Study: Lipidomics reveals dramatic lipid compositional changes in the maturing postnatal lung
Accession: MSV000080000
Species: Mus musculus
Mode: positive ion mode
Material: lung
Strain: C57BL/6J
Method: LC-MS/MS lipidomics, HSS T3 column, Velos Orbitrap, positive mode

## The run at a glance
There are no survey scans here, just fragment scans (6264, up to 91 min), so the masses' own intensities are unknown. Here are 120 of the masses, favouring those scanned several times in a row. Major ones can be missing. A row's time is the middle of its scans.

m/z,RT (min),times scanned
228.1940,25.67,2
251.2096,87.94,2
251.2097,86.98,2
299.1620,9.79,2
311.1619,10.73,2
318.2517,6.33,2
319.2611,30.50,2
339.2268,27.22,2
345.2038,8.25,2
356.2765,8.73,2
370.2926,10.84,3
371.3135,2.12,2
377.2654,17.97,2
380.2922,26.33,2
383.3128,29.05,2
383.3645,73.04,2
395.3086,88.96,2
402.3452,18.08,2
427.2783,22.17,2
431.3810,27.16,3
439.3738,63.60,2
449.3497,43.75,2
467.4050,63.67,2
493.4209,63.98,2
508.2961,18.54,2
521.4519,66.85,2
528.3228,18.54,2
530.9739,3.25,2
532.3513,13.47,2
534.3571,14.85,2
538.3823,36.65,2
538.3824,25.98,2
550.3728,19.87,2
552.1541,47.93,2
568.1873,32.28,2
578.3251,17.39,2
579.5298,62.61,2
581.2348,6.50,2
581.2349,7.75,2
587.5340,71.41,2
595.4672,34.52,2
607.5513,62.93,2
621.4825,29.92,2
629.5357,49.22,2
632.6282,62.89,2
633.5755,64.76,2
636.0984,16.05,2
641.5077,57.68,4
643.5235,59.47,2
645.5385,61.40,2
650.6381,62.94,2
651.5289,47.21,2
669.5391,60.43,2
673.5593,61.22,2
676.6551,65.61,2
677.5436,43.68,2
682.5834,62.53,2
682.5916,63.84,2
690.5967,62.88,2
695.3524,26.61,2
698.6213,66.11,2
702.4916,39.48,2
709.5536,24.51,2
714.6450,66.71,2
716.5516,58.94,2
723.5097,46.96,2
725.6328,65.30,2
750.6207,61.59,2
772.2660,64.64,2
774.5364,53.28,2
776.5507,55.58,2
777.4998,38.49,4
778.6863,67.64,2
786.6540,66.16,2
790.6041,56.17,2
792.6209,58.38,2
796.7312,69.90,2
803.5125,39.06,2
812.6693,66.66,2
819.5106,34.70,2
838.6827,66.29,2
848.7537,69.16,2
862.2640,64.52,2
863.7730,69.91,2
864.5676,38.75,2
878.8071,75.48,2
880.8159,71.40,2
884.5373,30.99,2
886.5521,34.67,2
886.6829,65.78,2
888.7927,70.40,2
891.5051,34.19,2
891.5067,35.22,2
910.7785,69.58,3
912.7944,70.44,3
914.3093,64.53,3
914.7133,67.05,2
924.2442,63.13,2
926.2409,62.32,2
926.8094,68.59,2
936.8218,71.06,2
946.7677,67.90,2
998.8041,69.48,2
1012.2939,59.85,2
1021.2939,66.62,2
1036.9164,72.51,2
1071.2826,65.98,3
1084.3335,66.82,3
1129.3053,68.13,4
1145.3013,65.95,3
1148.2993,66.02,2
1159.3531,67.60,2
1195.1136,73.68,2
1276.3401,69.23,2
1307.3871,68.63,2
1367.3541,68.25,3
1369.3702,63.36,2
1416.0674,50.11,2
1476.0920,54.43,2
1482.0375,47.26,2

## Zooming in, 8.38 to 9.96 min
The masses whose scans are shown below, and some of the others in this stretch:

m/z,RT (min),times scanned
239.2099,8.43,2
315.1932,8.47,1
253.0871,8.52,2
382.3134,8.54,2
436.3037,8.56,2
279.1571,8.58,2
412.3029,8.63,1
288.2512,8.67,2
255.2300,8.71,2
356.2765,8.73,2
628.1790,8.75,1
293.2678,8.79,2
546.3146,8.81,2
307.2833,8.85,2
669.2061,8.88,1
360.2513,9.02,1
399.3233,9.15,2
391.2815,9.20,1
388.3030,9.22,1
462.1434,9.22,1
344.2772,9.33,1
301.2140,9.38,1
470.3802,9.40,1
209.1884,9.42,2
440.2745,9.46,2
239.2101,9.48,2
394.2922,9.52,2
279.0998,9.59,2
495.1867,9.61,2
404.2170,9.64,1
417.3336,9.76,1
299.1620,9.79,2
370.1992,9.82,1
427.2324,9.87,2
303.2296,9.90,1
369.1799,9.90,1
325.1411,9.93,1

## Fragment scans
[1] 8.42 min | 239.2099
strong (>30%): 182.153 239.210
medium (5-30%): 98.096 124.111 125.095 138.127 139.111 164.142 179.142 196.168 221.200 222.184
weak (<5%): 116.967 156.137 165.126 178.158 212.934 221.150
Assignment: C14H27N2O+; most likely C14H26N2O as [M+H]+. No structure assigned.
Annotated peaks: 98.096 C6H12N+ loss of C8H15NO | 124.111 C8H14N+ loss of C6H13NO | 125.095 C8H13O+ loss of C6H14N2 | 138.127 C9H16N+ loss of C5H11NO | 139.111 C9H15O+ loss of C5H12N2 | 164.142 C11H18N+ loss of C3H9NO | 165.126 C11H17O+ loss of C3H10N2 | 178.158 C12H20N+ loss of C2H7NO | 179.142 C12H19O+ loss of C2H8N2 | 182.153 C11H20NO+ loss of C3H7N | 196.168 C12H22NO+ loss of C2H5N | 221.200 C14H25N2+ loss of H2O | 222.184 C14H24NO+ loss of NH3 | 239.210 precursor

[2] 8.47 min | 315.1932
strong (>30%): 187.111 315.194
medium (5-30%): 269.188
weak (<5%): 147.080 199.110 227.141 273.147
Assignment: C20H26O3, seen as [M+H]+. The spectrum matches 1,4a-dimethyl-9-oxo-7-propan-2-yl-3,4,10,10a-tetrahydro-2H-phenanthrene-1-carboxylic acid, CC(C)c1ccc2c(c1)C(=O)CC1C(C)(C(=O)O)CCCC21C (MSI level 2). Class: Lipids and lipid-like molecules > Prenol lipids.
Annotated peaks: 147.080 C10H11O+ loss of C10H16O2 | 187.111 C13H15O+ loss of C7H12O2 | 199.110 C14H15O+ loss of C6H12O2 | 227.141 C16H19O+ loss of C4H8O2 | 269.188 C19H25O+ loss of CH2O2 | 273.147 C17H21O3+ loss of C3H6 | 315.194 precursor

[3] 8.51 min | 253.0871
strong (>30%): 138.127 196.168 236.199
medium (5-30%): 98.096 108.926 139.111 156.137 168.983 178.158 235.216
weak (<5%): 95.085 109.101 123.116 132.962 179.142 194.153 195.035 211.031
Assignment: Formula: undetermined. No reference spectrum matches.

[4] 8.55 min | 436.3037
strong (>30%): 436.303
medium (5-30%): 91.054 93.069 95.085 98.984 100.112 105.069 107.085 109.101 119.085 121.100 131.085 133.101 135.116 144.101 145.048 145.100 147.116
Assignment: Low-mass fragments fit 147.116 C11H15+, 145.100 C11H13+, 144.101 C7H14NO2+, 135.116 C10H15+, 133.101 C10H13+, 131.085 C10H11+, 121.100 C9H13+, 119.085 C9H11+, 109.101 C8H13+, 107.085 C8H11+, 105.069 C8H9+, 100.112 C6H14N+, 95.085 C7H11+, 93.069 C7H9+, 91.054 C7H7+. Ranked ion formulas (unconfirmed): C25H42NO5+ 0.48. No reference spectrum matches.

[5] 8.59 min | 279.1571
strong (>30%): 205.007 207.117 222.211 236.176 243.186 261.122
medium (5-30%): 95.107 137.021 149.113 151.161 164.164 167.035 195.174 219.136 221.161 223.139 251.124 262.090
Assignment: Best ion formula, uncertain: C16H23O4+. A better scan would help confirm this. Some main peaks are unassigned, so the spectrum may be mixed.

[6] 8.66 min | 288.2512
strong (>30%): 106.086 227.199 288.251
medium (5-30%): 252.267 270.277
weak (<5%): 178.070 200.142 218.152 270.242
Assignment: [M+H]+ of C16H33NO3; probably Lauryl diethanolamide, CCCCCCCCCCCC(=O)N(CCO)CCO or a near isomer. Class: Fatty Acyls.
Annotated peaks: 106.086 C4H12NO2+ loss of C12H22O | 227.199 C14H27O2+ loss of C2H7NO | 288.251 precursor
Possible structures for C16H33NO3 [M+H]+ (probability): 42% Lauryl diethanolamide, CCCCCCCCCCCC(=O)N(CCO)CCO | 58% something else

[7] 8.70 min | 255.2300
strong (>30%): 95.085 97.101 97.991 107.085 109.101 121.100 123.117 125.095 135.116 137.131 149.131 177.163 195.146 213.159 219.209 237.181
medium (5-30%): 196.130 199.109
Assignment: Ion formula C16H31O2+; adduct and structure open.
Annotated peaks: 95.085 C7H11+ loss of C9H20O2 | 97.101 C7H13+ loss of C9H18O2 | 107.085 C8H11+ | 109.101 C8H13+ loss of C8H18O2 | 121.100 C9H13+ | 123.117 C9H15+ loss of C7H16O2 | 125.095 C8H13O+ loss of C8H18O | 135.116 C10H15+ | 137.131 C10H17+ loss of C6H14O2 | 177.163 C13H21+ | 219.209 C16H27+ loss of 2 H2O

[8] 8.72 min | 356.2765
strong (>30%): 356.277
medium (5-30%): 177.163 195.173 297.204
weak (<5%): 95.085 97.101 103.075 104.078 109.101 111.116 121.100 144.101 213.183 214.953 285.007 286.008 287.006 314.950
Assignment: C20H38NO4+; most likely C20H37NO4 as [M+H]+. No structure assigned. Class: Fatty Acyls.
Annotated peaks: 97.101 C7H13+ | 103.075 C5H11O2+ | 111.116 C8H15+ | 121.100 C9H13+ | 144.101 C7H14NO2+ | 177.163 C13H21+ loss of C7H17NO4 | 195.173 C13H23O+ loss of C7H15NO3 | 297.204 C17H29O4+ loss of C3H9N | 356.277 precursor

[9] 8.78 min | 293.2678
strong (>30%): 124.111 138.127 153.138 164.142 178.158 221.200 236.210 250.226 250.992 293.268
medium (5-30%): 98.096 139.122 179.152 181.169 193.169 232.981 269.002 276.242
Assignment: C17H33N4+; most likely C17H32N4 as [M+H]+. No structure assigned.
Annotated peaks: 98.096 C6H12N+ loss of C11H21N3 | 124.111 C8H14N+ loss of C9H19N3 | 138.127 C9H16N+ loss of C8H17N3 | 139.122 C8H15N2+ loss of C9H18N2 | 153.138 C9H17N2+ loss of C8H16N2 | 164.142 C11H18N+ loss of C6H15N3 | 178.158 C12H20N+ loss of C5H13N3 | 179.152 C11H19N2+ loss of C6H14N2 | 181.169 C11H21N2+ loss of C6H12N2 | 193.169 C12H21N2+ loss of C5H12N2 | 221.200 C14H25N2+ loss of C3H8N2 | 236.210 C14H26N3+ loss of C3H7N | 250.226 C15H28N3+ loss of C2H5N | 276.242 C17H30N3+ loss of NH3 | 293.268 precursor

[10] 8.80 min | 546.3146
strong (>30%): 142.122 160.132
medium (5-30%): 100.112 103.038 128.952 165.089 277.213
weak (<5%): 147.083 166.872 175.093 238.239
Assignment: Low-mass fragments fit 160.132 C8H18NO2+, 142.122 C8H16NO+, 103.038 C4H7O3+, 100.112 C6H14N+. Formula: undetermined. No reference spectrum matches.

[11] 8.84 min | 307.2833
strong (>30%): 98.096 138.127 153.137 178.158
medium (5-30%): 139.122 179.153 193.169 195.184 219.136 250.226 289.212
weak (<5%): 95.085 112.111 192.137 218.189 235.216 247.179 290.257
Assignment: C18H35N4+; most likely C18H34N4 as [M+H]+. No structure assigned.
Annotated peaks: 98.096 C6H12N+ | 112.111 C7H14N+ loss of C11H21N3 | 138.127 C9H16N+ loss of C9H19N3 | 139.122 C8H15N2+ loss of C10H20N2 | 153.137 C9H17N2+ loss of C9H18N2 | 178.158 C12H20N+ loss of C6H15N3 | 179.153 C11H19N2+ loss of C7H16N2 | 193.169 C12H21N2+ loss of C6H14N2 | 195.184 C12H23N2+ loss of C6H12N2 | 218.189 C15H24N+ loss of C3H11N3 | 250.226 C15H28N3+ loss of C3H7N | 290.257 C18H32N3+ loss of NH3
Possible structures for C18H34N4 [M+H]+ (probability): 22% CC1(C)CC(=NN=C2CC(C)(C)NC(C)(C)C2)CC(C)(C)N1 | 9% CCC1CC(=NN=C2CC(C)(C)NC(C)(C)C2)CC(C)(C)N1 | 69% something else

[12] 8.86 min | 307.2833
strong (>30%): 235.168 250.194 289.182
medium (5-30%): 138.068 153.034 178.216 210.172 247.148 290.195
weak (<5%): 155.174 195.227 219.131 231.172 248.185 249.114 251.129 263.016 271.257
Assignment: Ion formula C18H35N4+; adduct and structure open. A better scan would help confirm this. Some main peaks are unassigned, so the spectrum may be mixed.

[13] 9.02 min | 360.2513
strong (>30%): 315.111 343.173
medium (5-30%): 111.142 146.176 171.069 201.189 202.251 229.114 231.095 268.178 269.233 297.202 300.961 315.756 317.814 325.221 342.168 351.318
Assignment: Best ion formula, uncertain: C22H34NO3+. A better scan would help confirm this. Some main peaks are unassigned, so the spectrum may be mixed.

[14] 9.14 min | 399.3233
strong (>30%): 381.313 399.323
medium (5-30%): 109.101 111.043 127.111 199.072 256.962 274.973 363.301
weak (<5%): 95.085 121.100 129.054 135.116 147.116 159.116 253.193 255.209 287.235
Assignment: The ion is best explained as C27H43O2+.
Annotated peaks: 95.085 C7H11+ | 109.101 C8H13+ | 111.043 C6H7O2+ | 121.100 C9H13+ | 127.111 C8H15O+ | 135.116 C10H15+ | 147.116 C11H15+ | 159.116 C12H15+ | 253.193 C19H25+ loss of C8H18O2 | 255.209 C19H27+ loss of C8H16O2 | 287.235 C20H31O+ loss of C7H12O | 363.301 C27H39+ loss of 2 H2O | 381.313 C27H41O+ loss of H2O | 399.323 precursor

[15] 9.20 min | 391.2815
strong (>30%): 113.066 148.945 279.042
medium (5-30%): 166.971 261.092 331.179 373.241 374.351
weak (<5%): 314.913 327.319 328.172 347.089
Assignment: Best ion formula, uncertain: C24H39O4+. A better scan would help confirm this. Some main peaks are unassigned, so the spectrum may be mixed.

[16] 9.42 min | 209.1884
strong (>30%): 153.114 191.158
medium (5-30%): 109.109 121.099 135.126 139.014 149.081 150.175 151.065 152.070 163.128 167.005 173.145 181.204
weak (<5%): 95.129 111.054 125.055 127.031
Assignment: Ion formula C14H25O+; adduct and structure open. A better scan would help confirm this. Some main peaks are unassigned, so the spectrum may be mixed.

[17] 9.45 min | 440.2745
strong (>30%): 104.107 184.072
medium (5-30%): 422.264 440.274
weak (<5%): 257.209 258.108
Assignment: Lipid: LPC 12:0 (C20H42NO7P, [M+H]+).
Annotated peaks: 104.107 C5H14NO+ | 184.072 C5H15NO4P+ | 257.209 C15H29O3+ loss of C5H14NO4P | 422.264 C20H41NO6P+ loss of H2O | 440.274 precursor

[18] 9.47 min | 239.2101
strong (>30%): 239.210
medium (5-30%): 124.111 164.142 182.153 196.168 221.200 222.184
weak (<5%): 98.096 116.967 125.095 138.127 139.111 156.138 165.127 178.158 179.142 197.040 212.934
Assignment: C14H27N2O+; most likely C14H26N2O as [M+H]+. No structure assigned.
Annotated peaks: 98.096 C6H12N+ loss of C8H15NO | 124.111 C8H14N+ loss of C6H13NO | 125.095 C8H13O+ loss of C6H14N2 | 138.127 C9H16N+ loss of C5H11NO | 139.111 C9H15O+ loss of C5H12N2 | 164.142 C11H18N+ loss of C3H9NO | 178.158 C12H20N+ loss of C2H7NO | 179.142 C12H19O+ loss of C2H8N2 | 182.153 C11H20NO+ loss of C3H7N | 196.168 C12H22NO+ loss of C2H5N | 221.200 C14H25N2+ loss of H2O | 222.184 C14H24NO+ loss of NH3 | 239.210 precursor

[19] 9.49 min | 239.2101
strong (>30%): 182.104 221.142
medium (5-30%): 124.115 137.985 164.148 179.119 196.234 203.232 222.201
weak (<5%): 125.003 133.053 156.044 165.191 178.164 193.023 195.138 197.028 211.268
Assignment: Ion formula C14H27N2O+; adduct and structure open. A better scan would help confirm this. Some main peaks are unassigned, so the spectrum may be mixed.

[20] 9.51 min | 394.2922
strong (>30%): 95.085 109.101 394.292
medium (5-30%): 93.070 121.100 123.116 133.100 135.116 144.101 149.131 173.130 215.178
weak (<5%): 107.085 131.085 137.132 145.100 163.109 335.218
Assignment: Ion formula C23H40NO4+; adduct and structure open. Class: Fatty Acyls.
Annotated peaks: 93.070 C7H9+ | 95.085 C7H11+ | 107.085 C8H11+ | 109.101 C8H13+ | 121.100 C9H13+ | 123.116 C9H15+ | 131.085 C10H11+ | 133.100 C10H13+ | 135.116 C10H15+ | 137.132 C10H17+ | 144.101 C7H14NO2+ | 145.100 C11H13+ | 149.131 C11H17+ | 215.178 C16H23+ loss of C7H17NO4 | 335.218 C20H31O4+ loss of C3H9N | 394.292 precursor

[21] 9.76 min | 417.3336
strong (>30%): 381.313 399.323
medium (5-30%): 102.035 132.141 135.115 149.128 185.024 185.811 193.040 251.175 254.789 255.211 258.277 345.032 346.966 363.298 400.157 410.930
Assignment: C27H45O3+; most likely C27H44O3 as [M+H]+. No structure assigned. Class: Steroids and steroid derivatives.
Annotated peaks: 135.115 C10H15+ | 381.313 C27H41O+ loss of 2 H2O | 399.323 C27H43O2+ loss of H2O
Possible structures for C27H44O3 [M+H]+ (probability): 29% CC(CCCC(C)(C)O)C1CC(=O)C2=C3CCC4CC(O)CCC4(C)C3CCC21C | 12% CC(C)C(O)CCC(C)C1CC(=O)C2=C3CCC4CC(O)CCC4(C)C3CCC21C | 6% DHCEO, CC(C)CCCC(C)C1CCC2C3=CC(=O)C4(O)CC(O)CCC4(C)C3CCC21C | 53% something else

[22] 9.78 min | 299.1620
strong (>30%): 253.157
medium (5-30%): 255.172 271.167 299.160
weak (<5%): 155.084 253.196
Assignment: Ion formula C19H23O3+; adduct and structure open.
Annotated peaks: 253.157 C18H21O+ loss of CH2O2 | 255.172 C18H23O+ loss of CO2 | 271.167 C18H23O2+ loss of CO | 299.160 precursor

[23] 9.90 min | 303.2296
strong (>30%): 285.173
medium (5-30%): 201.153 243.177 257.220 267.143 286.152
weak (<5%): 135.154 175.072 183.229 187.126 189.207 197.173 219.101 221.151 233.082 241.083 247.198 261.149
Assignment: Best ion formula, uncertain: C20H31O2+. Some main peaks are unassigned, so the spectrum may be mixed.

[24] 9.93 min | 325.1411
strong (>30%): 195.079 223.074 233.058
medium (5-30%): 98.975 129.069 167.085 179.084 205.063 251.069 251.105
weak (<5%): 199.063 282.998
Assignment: C20H21O4+; most likely C20H20O4 as [M+H]+. No structure assigned.
Annotated peaks: 129.069 C10H9+ loss of C10H12O4 | 167.085 C13H11+ loss of C7H10O4 | 179.084 C14H11+ loss of C6H10O4 | 195.079 C14H11O+ loss of C6H10O3 | 205.063 C15H9O+ loss of C5H12O3 | 223.074 C15H11O2+ loss of C5H10O2 | 251.069 C16H11O3+ loss of C4H10O | 251.105 C17H15O2+ loss of C3H6O2
Possible structures for C20H20O4 [M+H]+ (probability): 32% diethyl (E)-2,3-diphenylbut-2-enedioate, CCOC(=O)C(=C(C(=O)OCC)c1ccccc1)c1ccccc1 | 68% something else

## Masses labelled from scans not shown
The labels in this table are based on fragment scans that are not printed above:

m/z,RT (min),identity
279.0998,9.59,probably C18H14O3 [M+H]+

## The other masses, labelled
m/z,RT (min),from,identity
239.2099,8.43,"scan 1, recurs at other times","probably C14H26N2O [M+H]+ (perhaps background, or a peak's tail)"
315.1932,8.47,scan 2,"putatively 1,4a-dimethyl-9-oxo-7-propan-2-yl-3,4,10,10a-tetrahydro-2H-phenanthrene-1-carboxylic acid, C20H26O3 [M+H]+"
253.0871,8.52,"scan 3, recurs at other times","unlabelled (perhaps background, or a peak's tail)"
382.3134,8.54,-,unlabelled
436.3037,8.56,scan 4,unlabelled
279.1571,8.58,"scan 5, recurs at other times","tentatively C16H23O4+ (the spectrum may be mixed) (perhaps background, or a peak's tail)"
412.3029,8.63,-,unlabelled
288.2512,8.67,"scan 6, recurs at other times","likely Lauryl diethanolamide or an isomer, C16H33NO3 [M+H]+, usually a lab contaminant (perhaps background, or a peak's tail)"
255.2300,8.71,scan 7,C16H31O2+
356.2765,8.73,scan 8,probably C20H37NO4 [M+H]+
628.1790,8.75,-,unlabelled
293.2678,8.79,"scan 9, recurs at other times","probably C17H32N4 [M+H]+ (perhaps background, or a peak's tail)"
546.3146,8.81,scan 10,unlabelled
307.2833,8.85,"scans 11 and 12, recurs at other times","probably C18H34N4 [M+H]+ (perhaps background, or a peak's tail)"
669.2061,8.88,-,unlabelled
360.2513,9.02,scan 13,tentatively C22H34NO3+ (the spectrum may be mixed)
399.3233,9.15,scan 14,C27H43O2+
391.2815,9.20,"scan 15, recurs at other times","tentatively C24H39O4+ (the spectrum may be mixed) (perhaps background, or a peak's tail)"
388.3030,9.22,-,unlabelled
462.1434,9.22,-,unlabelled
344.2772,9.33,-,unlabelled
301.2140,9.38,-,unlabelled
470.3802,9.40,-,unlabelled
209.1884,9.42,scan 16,probably C14H25O+ (the spectrum may be mixed)
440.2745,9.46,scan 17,"LPC 12:0, C20H42NO7P [M+H]+"
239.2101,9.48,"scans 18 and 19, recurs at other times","probably C14H26N2O [M+H]+ (perhaps background, or a peak's tail)"
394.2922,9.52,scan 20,C23H40NO4+
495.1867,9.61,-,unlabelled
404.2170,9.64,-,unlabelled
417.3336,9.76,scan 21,probably C27H44O3 [M+H]+
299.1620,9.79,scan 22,C19H23O3+
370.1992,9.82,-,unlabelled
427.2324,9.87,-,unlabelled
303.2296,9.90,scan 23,tentatively C20H31O2+ (the spectrum may be mixed)
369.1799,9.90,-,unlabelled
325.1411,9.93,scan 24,probably C20H20O4 [M+H]+